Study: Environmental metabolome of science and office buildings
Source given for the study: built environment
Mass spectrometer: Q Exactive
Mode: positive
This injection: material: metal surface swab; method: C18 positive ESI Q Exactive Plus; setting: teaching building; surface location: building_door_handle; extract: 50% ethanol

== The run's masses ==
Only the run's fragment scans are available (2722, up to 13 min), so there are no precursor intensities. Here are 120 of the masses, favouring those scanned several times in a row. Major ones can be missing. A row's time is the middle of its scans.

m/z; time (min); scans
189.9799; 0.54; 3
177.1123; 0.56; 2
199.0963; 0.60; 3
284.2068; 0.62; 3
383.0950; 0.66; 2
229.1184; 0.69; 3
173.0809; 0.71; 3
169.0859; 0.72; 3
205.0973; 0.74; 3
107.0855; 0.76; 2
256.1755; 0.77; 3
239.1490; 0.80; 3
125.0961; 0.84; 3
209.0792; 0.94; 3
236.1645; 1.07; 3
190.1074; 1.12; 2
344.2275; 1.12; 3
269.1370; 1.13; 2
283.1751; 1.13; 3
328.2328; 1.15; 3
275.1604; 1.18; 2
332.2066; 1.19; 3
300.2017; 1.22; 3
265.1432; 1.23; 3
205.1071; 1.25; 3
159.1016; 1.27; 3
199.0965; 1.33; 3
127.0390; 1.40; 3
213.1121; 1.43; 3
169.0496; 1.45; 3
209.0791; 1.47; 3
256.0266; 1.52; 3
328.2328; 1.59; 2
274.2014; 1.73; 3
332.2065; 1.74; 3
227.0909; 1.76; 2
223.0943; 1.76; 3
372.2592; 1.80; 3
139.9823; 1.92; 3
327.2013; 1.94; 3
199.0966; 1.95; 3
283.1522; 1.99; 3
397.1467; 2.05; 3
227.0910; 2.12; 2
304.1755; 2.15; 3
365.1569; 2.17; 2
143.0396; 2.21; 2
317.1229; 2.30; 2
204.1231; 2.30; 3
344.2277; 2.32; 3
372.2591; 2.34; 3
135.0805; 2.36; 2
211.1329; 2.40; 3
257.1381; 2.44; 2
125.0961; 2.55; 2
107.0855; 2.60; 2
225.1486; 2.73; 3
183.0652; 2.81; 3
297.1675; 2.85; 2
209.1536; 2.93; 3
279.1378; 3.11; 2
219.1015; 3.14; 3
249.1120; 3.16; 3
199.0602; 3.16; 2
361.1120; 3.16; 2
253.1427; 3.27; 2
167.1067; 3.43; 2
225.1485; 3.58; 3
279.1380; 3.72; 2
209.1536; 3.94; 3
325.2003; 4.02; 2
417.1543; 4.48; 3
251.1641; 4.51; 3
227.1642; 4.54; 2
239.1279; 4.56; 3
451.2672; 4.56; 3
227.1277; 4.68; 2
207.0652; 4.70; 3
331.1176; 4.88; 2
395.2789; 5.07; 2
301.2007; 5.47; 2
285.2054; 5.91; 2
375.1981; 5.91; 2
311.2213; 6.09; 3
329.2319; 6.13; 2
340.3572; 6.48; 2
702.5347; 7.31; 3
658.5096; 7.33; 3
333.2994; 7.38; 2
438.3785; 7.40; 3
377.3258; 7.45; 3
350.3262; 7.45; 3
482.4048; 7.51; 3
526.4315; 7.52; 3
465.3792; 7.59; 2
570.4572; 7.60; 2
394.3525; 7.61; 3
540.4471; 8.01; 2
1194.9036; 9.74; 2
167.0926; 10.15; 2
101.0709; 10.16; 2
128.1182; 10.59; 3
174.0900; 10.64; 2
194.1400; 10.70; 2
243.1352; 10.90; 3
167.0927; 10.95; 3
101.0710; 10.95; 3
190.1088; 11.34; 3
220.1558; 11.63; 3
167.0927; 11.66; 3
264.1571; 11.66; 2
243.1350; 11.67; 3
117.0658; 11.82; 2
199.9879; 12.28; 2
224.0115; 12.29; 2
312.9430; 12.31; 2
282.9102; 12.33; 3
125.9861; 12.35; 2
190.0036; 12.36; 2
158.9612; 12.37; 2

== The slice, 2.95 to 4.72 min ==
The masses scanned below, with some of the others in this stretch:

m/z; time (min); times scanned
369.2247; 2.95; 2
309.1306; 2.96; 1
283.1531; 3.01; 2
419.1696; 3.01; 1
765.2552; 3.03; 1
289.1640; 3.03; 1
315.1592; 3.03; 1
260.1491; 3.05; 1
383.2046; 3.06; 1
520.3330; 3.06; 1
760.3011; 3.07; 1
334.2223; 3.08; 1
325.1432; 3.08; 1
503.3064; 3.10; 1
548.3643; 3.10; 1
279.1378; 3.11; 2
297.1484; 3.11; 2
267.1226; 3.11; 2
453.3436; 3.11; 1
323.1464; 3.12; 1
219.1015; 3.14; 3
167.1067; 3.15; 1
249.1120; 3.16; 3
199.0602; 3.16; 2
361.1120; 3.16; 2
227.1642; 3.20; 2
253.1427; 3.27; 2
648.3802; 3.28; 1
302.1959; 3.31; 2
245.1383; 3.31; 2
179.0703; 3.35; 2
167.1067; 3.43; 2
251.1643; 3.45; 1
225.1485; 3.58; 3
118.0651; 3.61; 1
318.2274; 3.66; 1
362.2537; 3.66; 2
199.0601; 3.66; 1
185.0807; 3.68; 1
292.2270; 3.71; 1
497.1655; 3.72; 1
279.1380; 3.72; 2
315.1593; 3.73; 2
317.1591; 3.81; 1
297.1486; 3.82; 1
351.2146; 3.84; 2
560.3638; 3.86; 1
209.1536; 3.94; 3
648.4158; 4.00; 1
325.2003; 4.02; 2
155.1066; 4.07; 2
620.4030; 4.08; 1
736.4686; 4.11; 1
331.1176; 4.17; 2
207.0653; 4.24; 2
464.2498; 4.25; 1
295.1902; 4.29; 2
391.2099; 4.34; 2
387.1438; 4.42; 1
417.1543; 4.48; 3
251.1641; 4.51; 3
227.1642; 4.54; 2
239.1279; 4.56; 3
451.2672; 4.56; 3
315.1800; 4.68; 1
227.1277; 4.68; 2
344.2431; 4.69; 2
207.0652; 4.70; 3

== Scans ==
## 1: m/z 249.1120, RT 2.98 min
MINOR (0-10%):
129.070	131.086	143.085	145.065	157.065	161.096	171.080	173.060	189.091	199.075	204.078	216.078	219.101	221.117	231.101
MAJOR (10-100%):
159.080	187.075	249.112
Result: The ion is C14H17O4+.
Assigned peaks: 129.070 = C10H9+ | 131.086 = C10H11+ | 143.085 = C11H11+ | 145.065 = C10H9O+ | 157.065 = C11H9O+ (loss of C3H8O3) | 159.080 = C11H11O+ (loss of C3H6O3) | 161.096 = C11H13O+ (loss of C3H4O3) | 171.080 = C12H11O+ (loss of C2H6O3) | 173.060 = C11H9O2+ (loss of C3H8O2) | 187.075 = C12H11O2+ (loss of C2H6O2) | 189.091 = C12H13O2+ (loss of C2H4O2) | 199.075 = C13H11O2+ | 204.078 = C12H12O3+• | 216.078 = C13H12O3+• | 219.101 = C13H15O3+ (loss of CH2O) | 221.117 = C13H17O3+ (loss of CO) | 231.101 = C14H15O3+ (loss of H2O) | 249.112 = C14H17O4+ (precursor)

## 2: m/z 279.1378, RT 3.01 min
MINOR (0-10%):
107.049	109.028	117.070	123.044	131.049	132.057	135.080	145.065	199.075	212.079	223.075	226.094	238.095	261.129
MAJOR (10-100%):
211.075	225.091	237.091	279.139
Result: The ion is C19H19O2+.
Assigned peaks: 107.049 = C7H7O+ | 109.028 = C6H5O2+ | 117.070 = C9H9+ | 123.044 = C7H7O2+ | 131.049 = C9H7O+ | 135.080 = C9H11O+ | 145.065 = C10H9O+ | 199.075 = C13H11O2+ (loss of C6H8) | 211.075 = C14H11O2+ (loss of C5H8) | 223.075 = C15H11O2+ (loss of C4H8) | 225.091 = C15H13O2+ (loss of C4H6) | 237.091 = C16H13O2+ (loss of C3H6) | 279.139 = C19H19O2+ (precursor)

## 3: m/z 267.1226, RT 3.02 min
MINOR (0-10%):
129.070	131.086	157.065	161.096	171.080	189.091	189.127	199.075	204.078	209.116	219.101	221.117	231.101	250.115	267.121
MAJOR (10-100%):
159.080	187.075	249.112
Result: Likely formula C14H18O5 ([M+H]+, ion C14H19O5+).
Assigned peaks: 131.086 = C10H11+ | 159.080 = C11H11O+ | 187.075 = C12H11O2+ | 189.091 = C12H13O2+ (loss of C2H6O3) | 219.101 = C13H15O3+ (loss of CH4O2) | 231.101 = C14H15O3+ (loss of 2 H2O) | 249.112 = C14H17O4+ (loss of H2O) | 267.121 = C14H19O5+ (precursor)

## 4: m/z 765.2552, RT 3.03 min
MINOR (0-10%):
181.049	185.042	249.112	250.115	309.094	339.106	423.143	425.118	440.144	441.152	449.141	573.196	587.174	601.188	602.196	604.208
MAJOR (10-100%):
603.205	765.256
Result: C34H46O18, seen as [M+Na]+. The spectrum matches Eleutheroside E, O(C)c1cc(C2OCC3C(c4cc(OC)c(OC5OC(CO)C(O)C(O)C5O)c(OC)c4)OCC23)cc(OC)c1OC1OC(CO)C(O)C(O)C1O (MSI level 2). Stereochemistry is not determined. Belongs to Lignan glycosides.
Assigned peaks: 181.049 = C9H9O4+ | 185.042 = C6H10NaO5+ | 309.094 = C13H18NaO7+ | 423.143 = C24H23O7+ | 441.152 = C22H26NaO8+ | 449.141 = C20H26NaO10+ | 587.174 = C27H32NaO13+ | 601.188 = C28H34NaO13+ | 602.196 = C28H35NaO13+• | 603.205 = C28H36NaO13+ | 765.256 = C34H46NaO18+ (precursor)

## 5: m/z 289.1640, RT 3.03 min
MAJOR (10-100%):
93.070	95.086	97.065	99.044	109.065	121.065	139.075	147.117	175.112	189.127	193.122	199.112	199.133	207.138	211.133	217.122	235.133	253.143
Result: Likely formula C14H24O6 ([M+H]+, ion C14H25O6+).
Chance of each structure for C14H24O6 [M+H]+: 30% 3,10-dihydroxy-4,9-dimethyldodec-6-enedioic acid, CC(CC=CCC(C)C(O)CC(=O)O)C(O)CC(=O)O | 70% not listed
Assigned peaks: 93.070 = C7H9+ | 95.086 = C7H11+ | 97.065 = C6H9O+ | 99.044 = C5H7O2+ | 109.065 = C7H9O+ | 121.065 = C8H9O+ | 139.075 = C8H11O2+ | 147.117 = C11H15+ | 175.112 = C12H15O+ | 189.127 = C13H17O+ | 193.122 = C12H17O2+ | 199.112 = C14H15O+ | 199.133 = C11H19O3+ (loss of C3H6O3) | 207.138 = C13H19O2+ | 211.133 = C12H19O3+ (loss of C2H6O3) | 217.122 = C14H17O2+ | 235.133 = C14H19O3+ (loss of 3 H2O) | 253.143 = C14H21O4+ (loss of 2 H2O)

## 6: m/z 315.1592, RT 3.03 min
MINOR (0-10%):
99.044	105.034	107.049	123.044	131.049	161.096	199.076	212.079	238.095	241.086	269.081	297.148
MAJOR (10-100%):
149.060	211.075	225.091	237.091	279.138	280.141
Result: The ion is C19H23O4+.
Assigned peaks: 99.044 = C5H7O2+ | 105.034 = C7H5O+ | 107.049 = C7H7O+ | 123.044 = C7H7O2+ | 131.049 = C9H7O+ | 149.060 = C9H9O2+ | 161.096 = C11H13O+ | 199.076 = C13H11O2+ | 211.075 = C14H11O2+ | 225.091 = C15H13O2+ (loss of C4H10O2) | 237.091 = C16H13O2+ | 241.086 = C15H13O3+ (loss of C4H10O) | 279.138 = C19H19O2+ (loss of 2 H2O) | 297.148 = C19H21O3+ (loss of H2O)

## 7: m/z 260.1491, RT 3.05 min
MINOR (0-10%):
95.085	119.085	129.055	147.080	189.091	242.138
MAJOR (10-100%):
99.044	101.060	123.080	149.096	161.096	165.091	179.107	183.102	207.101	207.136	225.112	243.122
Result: The ion is C12H22NO5+.
Assigned peaks: 95.085 = C7H11+ | 99.044 = C5H7O2+ | 101.060 = C5H9O2+ | 119.085 = C9H11+ | 123.080 = C8H11O+ | 129.055 = C6H9O3+ | 147.080 = C10H11O+ | 149.096 = C10H13O+ | 161.096 = C11H13O+ | 165.091 = C10H13O2+ | 179.107 = C11H15O2+ | 183.102 = C10H15O3+ (loss of C2H7NO2) | 189.091 = C12H13O2+ | 207.101 = C12H15O3+ (loss of 2 H2O + NH3) | 225.112 = C12H17O4+ (loss of H2O + NH3) | 242.138 = C12H20NO4+ (loss of H2O) | 243.122 = C12H19O5+ (loss of NH3)

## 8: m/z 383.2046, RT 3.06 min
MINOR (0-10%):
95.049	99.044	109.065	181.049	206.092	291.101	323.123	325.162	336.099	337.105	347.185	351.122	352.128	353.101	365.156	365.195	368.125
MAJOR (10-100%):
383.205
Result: Likely formula C18H32O7 ([M+Na]+, ion C18H32NaO7+).
Assigned peaks: 95.049 = C6H7O+ | 99.044 = C5H7O2+ | 109.065 = C7H9O+ | 181.049 = C9H9O4+ | 325.162 = C15H26NaO6+ (loss of C3H6O) | 365.195 = C18H30NaO6+ (loss of H2O) | 383.205 = C18H32NaO7+ (precursor)

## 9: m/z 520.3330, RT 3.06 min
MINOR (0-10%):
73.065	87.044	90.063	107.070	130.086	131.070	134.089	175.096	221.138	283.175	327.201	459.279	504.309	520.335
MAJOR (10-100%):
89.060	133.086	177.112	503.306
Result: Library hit: undecaethylene glycol; C22H46O12; [M+NH4]+; C(COCCOCCOCCOCCO)OCCOCCOCCOCCOCCOCCO. Belongs to Organooxygen compounds.
Assigned peaks: 73.065 = C4H9O+ | 87.044 = C4H7O2+ | 89.060 = C4H9O2+ from *CCOCCO | 131.070 = C6H11O3+ | 133.086 = C6H13O3+ from *CCOCCOCCO | 175.096 = C8H15O4+ | 177.112 = C8H17O4+ from *CCOCCOCCOCCO | 221.138 = C10H21O5+ from *CCOCCOCCOCCOCCO | 503.306 = C22H47O12+ (loss of NH3) | 520.335 = C22H50NO12+ (precursor)

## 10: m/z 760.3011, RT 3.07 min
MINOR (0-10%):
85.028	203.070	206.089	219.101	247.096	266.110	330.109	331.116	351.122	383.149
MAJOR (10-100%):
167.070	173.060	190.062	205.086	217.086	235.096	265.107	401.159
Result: Appears at about the same time as scan 4, and together they fit one molecule, C34H46O18, as [M+Na]+ there and [M+NH4]+ here. [M+NH4]+, C34H46O18, C1(CO)OC(Oc2c(OC)cc(C3OCC4C(c5cc(OC)c(OC6OC(CO)C(O)C(O)C6O)c(OC)c5)OCC34)cc2OC)C(O)C(O)C1O, Eleutheroside E [level 2] A positional isomer or stereoisomer could give the same spectrum. (Lignans, neolignans and related compounds > Lignan glycosides).
Assigned peaks: 85.028 = C4H5O2+ | 167.070 = C9H11O3+ | 173.060 = C11H9O2+ | 190.062 = C11H10O3+• | 203.070 = C12H11O3+ | 205.086 = C12H13O3+ | 217.086 = C13H13O3+ | 219.101 = C13H15O3+ | 235.096 = C13H15O4+ | 247.096 = C14H15O4+ | 265.107 = C14H17O5+ | 331.116 = C18H19O6+ | 383.149 = C22H23O6+ | 401.159 = C22H25O7+

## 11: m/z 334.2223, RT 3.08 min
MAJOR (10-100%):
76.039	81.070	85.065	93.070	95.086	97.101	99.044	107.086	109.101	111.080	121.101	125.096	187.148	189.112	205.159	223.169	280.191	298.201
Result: Likely formula C16H31NO6 ([M+H]+, ion C16H32NO6+). Likely class: Carboxylic acids and derivatives.
Chance of each structure for C16H31NO6 [M+H]+: 13% O=C(O)CNC(=O)CCCCCCCC(O)C(O)CCCCO (in silico) | 87% not listed
Assigned peaks: 76.039 = C2H6NO2+ | 81.070 = C6H9+ | 85.065 = C5H9O+ | 93.070 = C7H9+ | 95.086 = C7H11+ | 97.101 = C7H13+ | 99.044 = C5H7O2+ | 107.086 = C8H11+ | 109.101 = C8H13+ | 111.080 = C7H11O+ | 121.101 = C9H13+ | 125.096 = C8H13O+ | 187.148 = C14H19+ | 189.112 = C9H17O4+ | 205.159 = C14H21O+ | 223.169 = C14H23O2+ | 280.191 = C16H26NO3+ (loss of 3 H2O) | 298.201 = C16H28NO4+ (loss of 2 H2O)

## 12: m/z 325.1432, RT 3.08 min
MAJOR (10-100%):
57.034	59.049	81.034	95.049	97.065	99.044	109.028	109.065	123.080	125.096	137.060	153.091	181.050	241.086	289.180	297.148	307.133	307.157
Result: The ion is C20H21O4+.
Assigned peaks: 57.034 = C3H5O+ | 59.049 = C3H7O+ | 81.034 = C5H5O+ | 95.049 = C6H7O+ | 97.065 = C6H9O+ | 99.044 = C5H7O2+ | 109.028 = C6H5O2+ | 109.065 = C7H9O+ | 123.080 = C8H11O+ | 125.096 = C8H13O+ | 137.060 = C8H9O2+ | 153.091 = C9H13O2+ | 181.050 = C9H9O4+ | 241.086 = C15H13O3+ (loss of C5H8O) | 297.148 = C19H21O3+ (loss of CO) | 307.133 = C20H19O3+ (loss of H2O)

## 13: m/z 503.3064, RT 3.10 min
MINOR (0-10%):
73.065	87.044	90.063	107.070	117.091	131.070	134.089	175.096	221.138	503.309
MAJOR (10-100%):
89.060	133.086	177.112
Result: Comes out with scan 9, and together they fit one molecule, C22H46O12, as [M+NH4]+ there and [M+H]+ here. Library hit: undecaethylene glycol; C22H46O12; [M+H]+; OCCOCCOCCOCCOCCOCCOCCOCCOCCOCCOCCO. Class: Organic oxygen compounds > Organooxygen compounds.
Assigned peaks: 87.044 = C4H7O2+ | 89.060 = C4H9O2+ from *CCOCCO | 107.070 = C4H11O3+ from *OCCOCCO | 117.091 = C6H13O2+ | 131.070 = C6H11O3+ | 133.086 = C6H13O3+ from *CCOCCOCCO | 175.096 = C8H15O4+ | 177.112 = C8H17O4+ from *CCOCCOCCOCCO | 221.138 = C10H21O5+ from *CCOCCOCCOCCOCCO | 503.309 = C22H47O12+ (precursor)

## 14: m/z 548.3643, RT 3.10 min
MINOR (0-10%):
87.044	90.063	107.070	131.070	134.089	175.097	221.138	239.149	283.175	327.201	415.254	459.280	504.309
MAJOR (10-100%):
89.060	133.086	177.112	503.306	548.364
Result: Likely formula C24H50O12 ([M+NH4]+, ion C24H54NO12+). Likely class: Organooxygen compounds.
Chance of each structure for C24H50O12 [M+NH4]+: 13% CCOCCOCCOCCOCCOCCOCCOCCOCCOCCOCCOCCO (in silico) | 87% not listed
Assigned peaks: 87.044 = C4H7O2+ | 89.060 = C4H9O2+ | 133.086 = C6H13O3+ | 177.112 = C8H17O4+ | 221.138 = C10H21O5+ | 503.306 = C22H47O12+ (loss of C2H7N) | 548.364 = C24H54NO12+ (precursor)

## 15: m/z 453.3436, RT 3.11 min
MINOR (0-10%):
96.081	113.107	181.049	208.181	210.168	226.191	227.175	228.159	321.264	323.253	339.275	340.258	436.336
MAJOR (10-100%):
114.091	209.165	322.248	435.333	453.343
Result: The ion is C24H45N4O4+. Likely class: Lactams.
Assigned peaks: 96.081 = C6H10N+ | 113.107 = C6H13N2+ | 114.091 = C6H12NO+ | 209.165 = C12H21N2O+ | 226.191 = C12H24N3O+ | 227.175 = C12H23N2O2+ | 228.159 = C12H22NO3+ | 322.248 = C18H32N3O2+ | 339.275 = C18H35N4O2+ | 340.258 = C18H34N3O3+ | 435.333 = C24H43N4O3+ (loss of H2O) | 453.343 = C24H45N4O4+ (precursor)

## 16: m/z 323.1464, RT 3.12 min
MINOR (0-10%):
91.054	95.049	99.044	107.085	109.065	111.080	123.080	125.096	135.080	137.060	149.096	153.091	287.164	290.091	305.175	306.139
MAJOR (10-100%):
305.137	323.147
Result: Likely formula C15H24O6 ([M+Na]+, ion C15H24NaO6+).
Assigned peaks: 91.054 = C7H7+ | 95.049 = C6H7O+ | 99.044 = C5H7O2+ | 107.085 = C8H11+ | 109.065 = C7H9O+ | 111.080 = C7H11O+ | 123.080 = C8H11O+ | 125.096 = C8H13O+ | 135.080 = C9H11O+ | 137.060 = C8H9O2+ | 149.096 = C10H13O+ | 153.091 = C9H13O2+ | 305.137 = C15H22NaO5+ (loss of H2O) | 323.147 = C15H24NaO6+ (precursor)

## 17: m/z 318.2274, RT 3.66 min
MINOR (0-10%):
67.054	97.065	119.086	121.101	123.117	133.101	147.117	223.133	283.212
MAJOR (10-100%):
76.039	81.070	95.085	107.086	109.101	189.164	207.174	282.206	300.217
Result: Likely formula C16H31NO5 ([M+H]+, ion C16H32NO5+). Likely class: Carboxylic acids and derivatives.
Assigned peaks: 67.054 = C5H7+ | 76.039 = C2H6NO2+ | 81.070 = C6H9+ | 95.085 = C7H11+ | 97.065 = C6H9O+ | 107.086 = C8H11+ | 109.101 = C8H13+ | 119.086 = C9H11+ | 121.101 = C9H13+ | 123.117 = C9H15+ | 133.101 = C10H13+ | 147.117 = C11H15+ | 189.164 = C14H21+ | 207.174 = C14H23O+ | 223.133 = C13H19O3+ | 282.206 = C16H28NO3+ (loss of 2 H2O) | 300.217 = C16H30NO4+ (loss of H2O)

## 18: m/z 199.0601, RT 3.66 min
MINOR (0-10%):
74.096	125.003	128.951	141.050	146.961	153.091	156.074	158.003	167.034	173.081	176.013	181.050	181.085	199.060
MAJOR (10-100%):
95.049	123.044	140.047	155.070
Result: [M+H]+, C9H10O5, COc1cc(C(=O)O)cc(OC)c1O, Syringic acid [level 2] Regioisomers cannot be ruled out by MS2. Belongs to Benzenoids / Benzene and substituted derivatives.
Assigned peaks: 95.049 = C6H7O+ | 123.044 = C7H7O2+ (loss of C2H4O3) | 140.047 = C7H8O3+• | 155.070 = C8H11O3+ (loss of CO2) | 167.034 = C8H7O4+ (loss of CH4O) | 181.050 = C9H9O4+ (loss of H2O) | 199.060 = C9H11O5+ (precursor)

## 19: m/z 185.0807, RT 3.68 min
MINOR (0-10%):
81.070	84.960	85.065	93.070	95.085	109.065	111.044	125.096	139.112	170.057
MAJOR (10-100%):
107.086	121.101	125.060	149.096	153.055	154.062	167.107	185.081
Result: Likely formula C9H12O4 ([M+H]+, ion C9H13O4+).
Chance of each structure for C9H12O4 [M+H]+: 24% 3,4,5-Trimethoxyphenol, COc1cc(O)cc(OC)c1OC | 12% 2,4,5-trimethoxyphenol, COc1cc(OC)c(OC)cc1O | 6% 2,4,6-Trimethoxyphenol, COc1cc(OC)c(O)c(OC)c1 | 58% not listed
Assigned peaks: 85.065 = C5H9O+ | 93.070 = C7H9+ (loss of C2H4O4) | 107.086 = C8H11+ (loss of CH2O4) | 109.065 = C7H9O+ (loss of C2H4O3) | 125.060 = C7H9O2+ (loss of C2H4O2) | 153.055 = C8H9O3+ (loss of CH4O) | 154.062 = C8H10O3+• | 185.081 = C9H13O4+ (precursor)

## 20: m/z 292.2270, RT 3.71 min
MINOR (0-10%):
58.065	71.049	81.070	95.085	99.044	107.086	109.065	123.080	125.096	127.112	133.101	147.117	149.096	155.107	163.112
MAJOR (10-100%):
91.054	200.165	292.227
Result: The ion is C18H30NO2+.
Assigned peaks: 58.065 = C3H8N+ | 71.049 = C4H7O+ | 81.070 = C6H9+ | 91.054 = C7H7+ | 95.085 = C7H11+ | 99.044 = C5H7O2+ | 107.086 = C8H11+ | 109.065 = C7H9O+ | 123.080 = C8H11O+ | 125.096 = C8H13O+ | 127.112 = C8H15O+ | 133.101 = C10H13+ | 147.117 = C11H15+ | 149.096 = C10H13O+ | 155.107 = C9H15O2+ | 163.112 = C11H15O+ | 200.165 = C11H22NO2+ (loss of C7H8) | 292.227 = C18H30NO2+ (precursor)

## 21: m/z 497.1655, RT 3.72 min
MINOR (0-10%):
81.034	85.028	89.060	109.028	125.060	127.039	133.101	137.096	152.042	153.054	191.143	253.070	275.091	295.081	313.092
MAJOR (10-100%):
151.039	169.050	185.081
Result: The ion is C23H29O12+. Likely class: Tannins.
Assigned peaks: 133.101 = C10H13+ | 151.039 = C8H7O3+ | 169.050 = C8H9O4+ | 185.081 = C9H13O4+ | 191.143 = C13H19O+ | 295.081 = C14H15O7+ | 313.092 = C14H17O8+

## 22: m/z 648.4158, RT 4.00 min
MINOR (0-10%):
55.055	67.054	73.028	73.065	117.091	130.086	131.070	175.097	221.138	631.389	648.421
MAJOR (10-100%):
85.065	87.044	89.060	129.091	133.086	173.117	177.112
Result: Tentatively C=CCOCCOCCOCCOCCOCCOCCOCCOCCOCCOCCOCCOCCOCCO (C29H58O14, [M+NH4]+). Likely class: Organooxygen compounds.
Chance of each structure for C29H58O14 [M+NH4]+: 50% C=CCOCCOCCOCCOCCOCCOCCOCCOCCOCCOCCOCCOCCOCCO | 3% C=C(C)OCCOCCOCCOCCOCCOCCOCCOCCOCCOCCOCCOCCOCCO (in silico) | 47% not listed
Assigned peaks: 73.065 = C4H9O+ | 85.065 = C5H9O+ | 87.044 = C4H7O2+ | 89.060 = C4H9O2+ | 117.091 = C6H13O2+ | 129.091 = C7H13O2+ | 131.070 = C6H11O3+ | 133.086 = C6H13O3+ | 173.117 = C9H17O3+ | 177.112 = C8H17O4+ | 631.389 = C29H59O14+ (loss of NH3) | 648.421 = C29H62NO14+ (precursor)

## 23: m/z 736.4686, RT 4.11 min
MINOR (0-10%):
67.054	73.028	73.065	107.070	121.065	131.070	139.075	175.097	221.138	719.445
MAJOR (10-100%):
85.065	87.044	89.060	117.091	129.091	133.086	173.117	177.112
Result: Best ion formula, uncertain: C33H70NO16+.
Chance of each structure for C33H66O16 [M+NH4]+: 27% C=CCOCCOCCOCCOCCOCCOCCOCCOCCOCCOCCOCCOCCOCCOCCOCCO | 3% C=C(C)OCCOCCOCCOCCOCCOCCOCCOCCOCCOCCOCCOCCOCCOCCOCCO (in silico) | 70% not listed
Assigned peaks: 73.065 = C4H9O+ | 85.065 = C5H9O+ | 87.044 = C4H7O2+ | 89.060 = C4H9O2+ | 117.091 = C6H13O2+ | 121.065 = C8H9O+ | 129.091 = C7H13O2+ | 131.070 = C6H11O3+ | 133.086 = C6H13O3+ | 139.075 = C8H11O2+ | 173.117 = C9H17O3+ | 177.112 = C8H17O4+

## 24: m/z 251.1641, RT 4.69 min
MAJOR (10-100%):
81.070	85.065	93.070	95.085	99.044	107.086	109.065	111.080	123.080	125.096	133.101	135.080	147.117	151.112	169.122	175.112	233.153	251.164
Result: Likely formula C15H22O3 ([M+H]+, ion C15H23O3+).
Chance of each structure for C15H22O3 [M+H]+: 40% 2-cis,4-trans-xanthoxin, CC(C=CC12OC1(C)CC(O)CC2(C)C)=CC=O | 7% pentadeca-3,12-diene-2,8,14-trione, CC(=O)C=CCCCC(=O)CCCC=CC(C)=O | 7% CC(=O)C=CC1C(C2(C)CCC(=O)O2)CC1(C)C | 46% not listed
Assigned peaks: 81.070 = C6H9+ | 85.065 = C5H9O+ | 93.070 = C7H9+ | 95.085 = C7H11+ | 99.044 = C5H7O2+ | 107.086 = C8H11+ | 109.065 = C7H9O+ | 111.080 = C7H11O+ | 123.080 = C8H11O+ | 125.096 = C8H13O+ | 133.101 = C10H13+ | 135.080 = C9H11O+ | 147.117 = C11H15+ | 151.112 = C10H15O+ | 169.122 = C10H17O2+ (loss of C5H6O) | 175.112 = C12H15O+ (loss of C3H8O2) | 233.153 = C15H21O2+ (loss of H2O) | 251.164 = C15H23O3+ (precursor)

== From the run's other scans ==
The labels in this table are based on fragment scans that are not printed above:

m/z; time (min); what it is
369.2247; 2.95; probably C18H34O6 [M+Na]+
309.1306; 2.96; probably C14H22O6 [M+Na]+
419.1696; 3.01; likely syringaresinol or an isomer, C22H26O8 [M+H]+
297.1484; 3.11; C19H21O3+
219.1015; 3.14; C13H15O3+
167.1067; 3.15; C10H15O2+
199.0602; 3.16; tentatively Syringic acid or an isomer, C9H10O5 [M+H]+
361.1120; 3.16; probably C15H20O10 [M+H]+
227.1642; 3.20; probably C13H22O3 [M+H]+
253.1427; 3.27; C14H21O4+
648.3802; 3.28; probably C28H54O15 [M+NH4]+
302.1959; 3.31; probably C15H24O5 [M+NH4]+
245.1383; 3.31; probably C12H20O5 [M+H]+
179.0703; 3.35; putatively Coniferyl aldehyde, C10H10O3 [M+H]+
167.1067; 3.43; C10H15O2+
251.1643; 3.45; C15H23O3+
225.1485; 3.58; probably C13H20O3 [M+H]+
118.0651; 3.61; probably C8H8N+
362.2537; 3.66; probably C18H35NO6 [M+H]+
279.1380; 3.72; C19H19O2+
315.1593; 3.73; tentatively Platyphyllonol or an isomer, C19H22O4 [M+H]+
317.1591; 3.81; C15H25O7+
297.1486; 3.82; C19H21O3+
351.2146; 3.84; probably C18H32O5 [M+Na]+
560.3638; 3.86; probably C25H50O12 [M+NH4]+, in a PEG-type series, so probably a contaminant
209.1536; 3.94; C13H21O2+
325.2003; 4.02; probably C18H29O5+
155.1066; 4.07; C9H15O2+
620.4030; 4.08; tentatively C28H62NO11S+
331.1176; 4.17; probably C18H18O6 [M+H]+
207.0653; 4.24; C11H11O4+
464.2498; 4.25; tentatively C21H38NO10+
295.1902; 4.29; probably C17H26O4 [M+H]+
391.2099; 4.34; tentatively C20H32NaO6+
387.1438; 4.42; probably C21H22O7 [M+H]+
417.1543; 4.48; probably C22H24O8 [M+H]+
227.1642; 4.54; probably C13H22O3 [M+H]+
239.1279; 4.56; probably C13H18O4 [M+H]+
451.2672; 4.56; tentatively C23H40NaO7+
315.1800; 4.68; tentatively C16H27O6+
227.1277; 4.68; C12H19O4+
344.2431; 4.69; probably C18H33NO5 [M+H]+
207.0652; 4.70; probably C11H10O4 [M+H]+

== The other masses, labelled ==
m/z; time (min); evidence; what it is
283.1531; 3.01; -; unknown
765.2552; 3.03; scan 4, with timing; probably [M+Na]+ of the molecule that gives 760.3011 (putatively Eleutheroside E or an isomer)
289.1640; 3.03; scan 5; probably C14H24O6 [M+H]+
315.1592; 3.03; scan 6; C19H23O4+
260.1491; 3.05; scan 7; C12H22NO5+
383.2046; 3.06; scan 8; probably C18H32O7 [M+Na]+
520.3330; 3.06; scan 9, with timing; probably [M+NH4]+ of the molecule that gives 503.3064 (putatively undecaethylene glycol), usually a lab contaminant
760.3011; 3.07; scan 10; putatively Eleutheroside E or an isomer, C34H46O18 [M+NH4]+
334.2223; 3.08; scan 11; probably C16H31NO6 [M+H]+
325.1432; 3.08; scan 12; C20H21O4+
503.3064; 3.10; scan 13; putatively undecaethylene glycol, C22H46O12 [M+H]+, usually a lab contaminant
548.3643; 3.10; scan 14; probably C24H50O12 [M+NH4]+
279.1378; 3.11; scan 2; C19H19O2+
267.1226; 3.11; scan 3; probably C14H18O5 [M+H]+
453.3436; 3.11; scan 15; C24H45N4O4+
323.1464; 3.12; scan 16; probably C15H24O6 [M+Na]+
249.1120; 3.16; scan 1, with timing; probably [M+H-H2O]+ of the molecule that gives 267.1226 (C14H18O5)
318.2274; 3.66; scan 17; probably C16H31NO5 [M+H]+
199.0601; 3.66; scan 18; putatively Syringic acid, C9H10O5 [M+H]+
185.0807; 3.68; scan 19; probably C9H12O4 [M+H]+
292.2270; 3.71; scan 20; C18H30NO2+
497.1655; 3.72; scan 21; C23H29O12+
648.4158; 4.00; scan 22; tentatively C=CCOCCOCCOCCOCCOCCOCCOCCOCCOCCOCCOCCOCCOCCO, C29H58O14 [M+NH4]+, usually a lab contaminant
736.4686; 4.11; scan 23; tentatively C33H70NO16+
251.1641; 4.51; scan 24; probably C15H22O3 [M+H]+

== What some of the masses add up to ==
- At 3.07 min, 2 masses probably come from one molecule, putatively Eleutheroside E or an isomer (C34H46O18): 760.3011 [M+NH4]+ and 765.2552 [M+Na]+.
- At 3.10 min, 2 masses probably come from one molecule, putatively undecaethylene glycol (C22H46O12), usually a lab contaminant: 503.3064 [M+H]+ and 520.3330 [M+NH4]+.
- At 3.11 min, 2 masses probably come from one molecule, C14H18O5: 267.1226 [M+H]+ and 249.1120 [M+H-H2O]+.